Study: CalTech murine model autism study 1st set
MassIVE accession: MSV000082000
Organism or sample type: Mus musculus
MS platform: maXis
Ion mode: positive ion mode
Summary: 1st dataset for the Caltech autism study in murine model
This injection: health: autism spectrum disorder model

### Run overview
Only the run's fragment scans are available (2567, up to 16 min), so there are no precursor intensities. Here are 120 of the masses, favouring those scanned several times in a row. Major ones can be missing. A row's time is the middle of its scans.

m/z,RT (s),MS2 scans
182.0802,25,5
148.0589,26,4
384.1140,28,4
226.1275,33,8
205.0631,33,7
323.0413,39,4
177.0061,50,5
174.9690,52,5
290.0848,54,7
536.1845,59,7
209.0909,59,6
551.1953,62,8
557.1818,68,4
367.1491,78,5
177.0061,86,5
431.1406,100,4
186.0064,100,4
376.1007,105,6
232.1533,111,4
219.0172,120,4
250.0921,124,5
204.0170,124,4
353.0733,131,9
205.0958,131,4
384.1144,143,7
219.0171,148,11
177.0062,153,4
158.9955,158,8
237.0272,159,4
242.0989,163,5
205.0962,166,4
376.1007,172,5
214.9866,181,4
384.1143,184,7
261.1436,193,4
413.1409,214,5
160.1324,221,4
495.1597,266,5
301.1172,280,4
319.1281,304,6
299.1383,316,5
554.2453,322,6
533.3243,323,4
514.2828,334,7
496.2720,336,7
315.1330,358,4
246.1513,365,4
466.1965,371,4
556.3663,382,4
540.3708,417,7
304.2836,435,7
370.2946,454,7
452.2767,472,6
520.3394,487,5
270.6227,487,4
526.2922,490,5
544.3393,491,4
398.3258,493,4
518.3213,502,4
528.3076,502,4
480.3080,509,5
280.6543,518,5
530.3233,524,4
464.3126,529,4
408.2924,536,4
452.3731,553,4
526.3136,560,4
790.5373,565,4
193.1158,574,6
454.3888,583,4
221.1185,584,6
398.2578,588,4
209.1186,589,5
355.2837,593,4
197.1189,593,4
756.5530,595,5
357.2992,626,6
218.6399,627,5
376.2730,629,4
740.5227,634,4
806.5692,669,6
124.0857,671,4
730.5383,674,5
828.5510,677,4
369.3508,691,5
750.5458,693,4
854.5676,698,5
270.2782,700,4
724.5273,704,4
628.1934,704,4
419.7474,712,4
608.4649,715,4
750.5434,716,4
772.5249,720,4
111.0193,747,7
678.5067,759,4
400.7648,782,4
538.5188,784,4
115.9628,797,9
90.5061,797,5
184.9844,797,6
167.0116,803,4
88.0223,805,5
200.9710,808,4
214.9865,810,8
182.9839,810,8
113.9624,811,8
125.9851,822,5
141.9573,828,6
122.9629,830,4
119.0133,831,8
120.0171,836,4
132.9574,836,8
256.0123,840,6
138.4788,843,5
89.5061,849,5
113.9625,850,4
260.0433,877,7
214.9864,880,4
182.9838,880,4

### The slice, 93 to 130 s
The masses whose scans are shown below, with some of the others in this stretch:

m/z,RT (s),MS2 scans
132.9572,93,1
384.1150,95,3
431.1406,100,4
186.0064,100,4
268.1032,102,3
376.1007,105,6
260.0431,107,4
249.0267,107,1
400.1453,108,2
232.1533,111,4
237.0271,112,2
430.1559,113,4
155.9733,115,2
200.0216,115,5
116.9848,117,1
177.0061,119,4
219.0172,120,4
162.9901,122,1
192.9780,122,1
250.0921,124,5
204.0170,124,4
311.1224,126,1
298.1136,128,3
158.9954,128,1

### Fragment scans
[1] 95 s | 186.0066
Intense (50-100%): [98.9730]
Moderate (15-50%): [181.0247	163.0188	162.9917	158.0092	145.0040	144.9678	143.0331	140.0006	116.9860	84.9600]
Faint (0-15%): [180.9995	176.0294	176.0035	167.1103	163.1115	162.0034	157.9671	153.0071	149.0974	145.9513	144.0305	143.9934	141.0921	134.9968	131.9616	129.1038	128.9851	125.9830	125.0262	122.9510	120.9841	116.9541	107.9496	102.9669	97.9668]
Reads as calcium adduct ion (CaC6H7N2ONa+). Estimated probability 0.91.

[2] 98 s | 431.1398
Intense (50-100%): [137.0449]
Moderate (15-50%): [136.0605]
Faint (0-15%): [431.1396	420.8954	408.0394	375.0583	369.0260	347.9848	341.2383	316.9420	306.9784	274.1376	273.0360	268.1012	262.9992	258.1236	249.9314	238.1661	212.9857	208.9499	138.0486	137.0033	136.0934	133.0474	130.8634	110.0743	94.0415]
Likely formula C16H22N4O10 ([M+H]+, ion C16H23N4O10+). A better scan would help confirm this. Estimated probability 0.92.
Fragment ions: 136.0605 = C4H10NO4+; 137.0449 = C5H5N4O+; 258.1236 = C14H16N3O2+; 274.1376 = C11H20N3O5+; 431.1396 = C16H23N4O10+ (precursor)

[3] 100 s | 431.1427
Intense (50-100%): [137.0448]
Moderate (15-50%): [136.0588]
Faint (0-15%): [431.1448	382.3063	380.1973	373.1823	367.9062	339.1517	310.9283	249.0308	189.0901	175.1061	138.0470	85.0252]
Likely formula C16H22N4O10 ([M+H]+, ion C16H23N4O10+). Estimated probability 0.93.
Fragment ions: 136.0588 = C4H10NO4+; 137.0448 = C5H5N4O+

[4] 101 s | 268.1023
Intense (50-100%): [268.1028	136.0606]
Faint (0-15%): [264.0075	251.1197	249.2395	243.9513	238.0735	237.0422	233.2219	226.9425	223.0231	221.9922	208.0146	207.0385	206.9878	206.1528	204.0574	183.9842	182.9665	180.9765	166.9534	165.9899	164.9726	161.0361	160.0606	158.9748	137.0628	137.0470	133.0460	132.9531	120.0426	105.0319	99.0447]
Tentative composition C10H14N5O4+. Estimated probability 0.51.
Fragment ions: 105.0319 = C7H5O+; 136.0606 = C5H6N5+; 268.1028 = C10H14N5O4+ (precursor)
Possible structures for C10H13N5O4 [M+H]+ (probability): Adenosine, Nc1ncnc2c1ncn2C1OC(CO)C(O)C1O, p=0.26; none of these, p=0.74

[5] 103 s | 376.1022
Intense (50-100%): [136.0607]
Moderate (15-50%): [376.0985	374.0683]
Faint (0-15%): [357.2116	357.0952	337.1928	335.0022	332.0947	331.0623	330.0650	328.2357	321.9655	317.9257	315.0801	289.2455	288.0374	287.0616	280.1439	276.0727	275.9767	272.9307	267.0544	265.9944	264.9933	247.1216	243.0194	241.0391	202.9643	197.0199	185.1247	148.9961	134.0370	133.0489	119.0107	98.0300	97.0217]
Likely formula C12H18N5O7P ([M+H]+, ion C12H19N5O7P+). Estimated probability 0.85. Likely class: Purine nucleotides. A better scan would help confirm this.
Fragment ions: 264.9933 = C5H6N4O7P+; 265.9944 = C9H5N3O5P+; 275.9767 = C5H3N5O7P+; 376.0985 = C12H19N5O7P+ (precursor)
Possible structures for C12H18N5O7P [M+H]+ (probability): CCOP(=O)(O)OCC1OC(n2cnc3c(N)ncnc32)C(O)C1O, p=0.21; none of these, p=0.79

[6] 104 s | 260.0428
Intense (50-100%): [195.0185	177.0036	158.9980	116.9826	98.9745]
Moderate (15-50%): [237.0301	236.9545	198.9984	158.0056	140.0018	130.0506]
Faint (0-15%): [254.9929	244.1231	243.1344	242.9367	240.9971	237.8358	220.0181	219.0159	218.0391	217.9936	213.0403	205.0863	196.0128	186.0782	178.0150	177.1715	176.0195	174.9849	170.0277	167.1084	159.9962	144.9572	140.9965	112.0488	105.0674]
Reads as calcium adduct ion (CaC8H14NO6+). Estimated probability 0.95.

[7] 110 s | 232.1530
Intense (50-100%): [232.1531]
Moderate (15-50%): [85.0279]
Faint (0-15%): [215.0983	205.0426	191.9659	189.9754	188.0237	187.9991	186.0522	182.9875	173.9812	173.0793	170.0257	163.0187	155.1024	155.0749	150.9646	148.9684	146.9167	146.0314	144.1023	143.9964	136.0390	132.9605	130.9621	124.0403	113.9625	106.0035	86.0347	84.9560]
CAR 4:0, C11H21NO4, [M+H]+; acylcarnitine by its class-specific fragments. Branching and the place of the chain on the backbone are not determined.
Fragment ions: 85.0279 = C4H5O2+; 173.0793 = C8H13O4+; 232.1531 = C11H22NO4+ (precursor)

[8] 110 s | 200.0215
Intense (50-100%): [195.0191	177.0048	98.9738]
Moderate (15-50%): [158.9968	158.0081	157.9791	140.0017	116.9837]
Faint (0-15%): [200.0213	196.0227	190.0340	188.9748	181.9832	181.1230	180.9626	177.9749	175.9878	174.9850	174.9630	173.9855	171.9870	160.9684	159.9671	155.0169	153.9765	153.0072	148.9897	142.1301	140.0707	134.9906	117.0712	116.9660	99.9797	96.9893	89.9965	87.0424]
Reads as calcium adduct ion (CaC6H10NO4+). Estimated probability 0.97.

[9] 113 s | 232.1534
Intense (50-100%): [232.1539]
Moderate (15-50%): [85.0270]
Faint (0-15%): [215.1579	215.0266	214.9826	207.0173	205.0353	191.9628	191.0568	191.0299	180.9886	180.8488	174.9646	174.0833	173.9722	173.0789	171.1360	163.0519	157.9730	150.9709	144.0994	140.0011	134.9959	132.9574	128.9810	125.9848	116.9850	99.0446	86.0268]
The ion is C11H22NO4+. Estimated probability 0.99.
Fragment ions: 85.0270 = C4H5O2+; 171.1360 = C10H19O2+; 173.0789 = C8H13O4+; 232.1539 = C11H22NO4+ (precursor)

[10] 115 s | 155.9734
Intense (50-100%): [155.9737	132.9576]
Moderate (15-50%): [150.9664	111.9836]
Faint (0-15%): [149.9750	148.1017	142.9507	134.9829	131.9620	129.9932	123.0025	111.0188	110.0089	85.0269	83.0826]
Likely inorganic or metal-containing ion. Estimated probability 0.80.

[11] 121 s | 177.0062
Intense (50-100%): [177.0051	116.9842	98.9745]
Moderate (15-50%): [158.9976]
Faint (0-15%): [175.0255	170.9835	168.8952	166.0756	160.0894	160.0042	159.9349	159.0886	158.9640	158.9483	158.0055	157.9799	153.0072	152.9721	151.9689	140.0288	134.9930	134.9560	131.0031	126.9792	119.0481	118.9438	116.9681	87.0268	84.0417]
Likely inorganic or metal-containing ion. Estimated probability 0.80.

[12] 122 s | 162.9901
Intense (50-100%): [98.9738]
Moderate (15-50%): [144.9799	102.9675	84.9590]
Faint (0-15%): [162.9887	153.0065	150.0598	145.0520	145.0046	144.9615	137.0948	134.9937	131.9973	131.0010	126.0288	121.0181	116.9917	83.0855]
Likely inorganic or metal-containing ion. Estimated probability 0.80.

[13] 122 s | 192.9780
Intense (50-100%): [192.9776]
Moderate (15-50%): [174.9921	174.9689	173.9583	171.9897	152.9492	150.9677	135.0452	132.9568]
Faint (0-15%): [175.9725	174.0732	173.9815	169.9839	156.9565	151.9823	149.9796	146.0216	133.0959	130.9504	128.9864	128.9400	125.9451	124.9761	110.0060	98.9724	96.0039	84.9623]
Losses from the precursor: 2 H2O to 156.9565, C2H2O to 150.9677, C2H4O2 to 132.9568.

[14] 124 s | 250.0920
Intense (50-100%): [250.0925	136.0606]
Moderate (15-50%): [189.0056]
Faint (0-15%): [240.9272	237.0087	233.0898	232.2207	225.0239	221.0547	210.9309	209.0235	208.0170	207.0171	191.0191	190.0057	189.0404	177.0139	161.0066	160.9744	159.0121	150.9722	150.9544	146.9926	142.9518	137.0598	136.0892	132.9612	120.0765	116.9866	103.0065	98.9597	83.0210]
Tentative formulas, best first: C9H16NO7+ 0.25.

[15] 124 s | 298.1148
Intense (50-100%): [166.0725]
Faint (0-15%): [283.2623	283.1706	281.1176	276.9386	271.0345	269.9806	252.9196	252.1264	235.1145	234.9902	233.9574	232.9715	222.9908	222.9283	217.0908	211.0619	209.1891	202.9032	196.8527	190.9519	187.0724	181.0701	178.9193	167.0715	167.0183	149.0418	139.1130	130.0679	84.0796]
Tentative composition C11H16N5O5+. Estimated probability 0.90. Likely class: Purine nucleosides.
Fragment ions: 84.0796 = C5H10N+; 166.0725 = C8H10N2O2+•; 167.0183 = C5H3N4O3+; 217.0908 = C7H13N4O4+

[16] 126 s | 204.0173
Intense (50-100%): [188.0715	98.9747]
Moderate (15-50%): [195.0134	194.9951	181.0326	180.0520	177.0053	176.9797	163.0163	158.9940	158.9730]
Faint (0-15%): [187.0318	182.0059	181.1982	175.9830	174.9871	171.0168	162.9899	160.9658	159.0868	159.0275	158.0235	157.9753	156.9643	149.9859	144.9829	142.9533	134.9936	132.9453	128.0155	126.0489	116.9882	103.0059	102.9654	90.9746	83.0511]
Losses from the precursor: HCN to 177.0053, C2H6O to 157.9753.

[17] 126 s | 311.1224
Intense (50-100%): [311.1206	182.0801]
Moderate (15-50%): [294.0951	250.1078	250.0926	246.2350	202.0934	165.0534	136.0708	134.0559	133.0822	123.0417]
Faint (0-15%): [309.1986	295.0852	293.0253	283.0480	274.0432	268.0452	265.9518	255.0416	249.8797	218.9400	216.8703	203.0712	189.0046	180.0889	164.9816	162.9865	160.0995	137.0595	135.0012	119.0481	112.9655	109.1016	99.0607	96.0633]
[M+H]+ of C14H18N2O6; probably Glutamyltyrosine, NC(CCC(=O)NC(Cc1ccc(O)cc1)C(=O)O)C(=O)O or a near isomer. Estimated probability 0.74. Likely class: Carboxylic acids and derivatives.
Fragment ions: 109.1016 = C8H13+; 119.0481 = C8H7O+; 137.0595 = C8H9O2+; 165.0534 = C9H9O3+; 180.0889 = C9H12N2O2+•; 182.0801 = C9H12NO3+; 250.0926 = C12H14N2O4+•; 294.0951 = C14H16NO6+; 311.1206 = C14H19N2O6+ (precursor)
Possible structures for C14H18N2O6 [M+H]+ (probability): Glutamyltyrosine, NC(CCC(=O)NC(Cc1ccc(O)cc1)C(=O)O)C(=O)O, p=0.45; alpha-Glutamyl-Tyrosine, NC(CCC(=O)O)C(=O)NC(Cc1ccc(O)cc1)C(=O)O, p=0.07; NC(CCC(=O)NC(Cc1cccc(O)c1)C(=O)O)C(=O)O (in silico), p=0.05; none of these, p=0.43

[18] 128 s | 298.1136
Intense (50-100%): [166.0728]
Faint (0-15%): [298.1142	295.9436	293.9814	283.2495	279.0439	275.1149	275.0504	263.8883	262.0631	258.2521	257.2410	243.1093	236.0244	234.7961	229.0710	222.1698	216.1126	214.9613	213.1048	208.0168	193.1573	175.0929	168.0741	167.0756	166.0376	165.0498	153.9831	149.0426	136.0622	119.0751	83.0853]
The ion is C11H16N5O5+. Estimated probability 0.99. Likely class: Purine nucleosides.
Fragment ions: 83.0853 = C6H11+; 149.0426 = C5H9O5+; 165.0498 = C4H9N2O5+; 166.0728 = C8H10N2O2+•; 298.1142 = C11H16N5O5+ (precursor)

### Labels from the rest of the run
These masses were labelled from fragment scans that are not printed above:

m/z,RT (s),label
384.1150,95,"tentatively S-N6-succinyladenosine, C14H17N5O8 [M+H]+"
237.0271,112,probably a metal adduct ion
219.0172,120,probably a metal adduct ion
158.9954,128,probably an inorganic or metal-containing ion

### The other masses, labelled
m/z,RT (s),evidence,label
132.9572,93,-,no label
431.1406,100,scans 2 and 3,probably C16H22N4O10 [M+H]+
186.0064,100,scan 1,probably a calcium adduct ion
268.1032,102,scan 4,tentatively C10H14N5O4+
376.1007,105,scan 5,probably C12H18N5O7P [M+H]+
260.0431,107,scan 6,probably a calcium adduct ion
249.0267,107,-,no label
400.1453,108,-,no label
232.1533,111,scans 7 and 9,"CAR 4:0, C11H21NO4 [M+H]+"
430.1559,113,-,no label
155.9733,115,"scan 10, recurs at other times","probably an inorganic or metal-containing ion (perhaps background, or a peak's tail)"
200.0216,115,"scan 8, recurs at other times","probably a calcium adduct ion (perhaps background, or a peak's tail)"
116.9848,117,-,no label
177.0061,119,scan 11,probably an inorganic or metal-containing ion
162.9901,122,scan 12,probably an inorganic or metal-containing ion
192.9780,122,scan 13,no label
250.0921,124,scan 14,no label
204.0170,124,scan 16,no label
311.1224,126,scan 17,"likely Glutamyltyrosine or an isomer, C14H18N2O6 [M+H]+"
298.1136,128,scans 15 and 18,tentatively C11H16N5O5+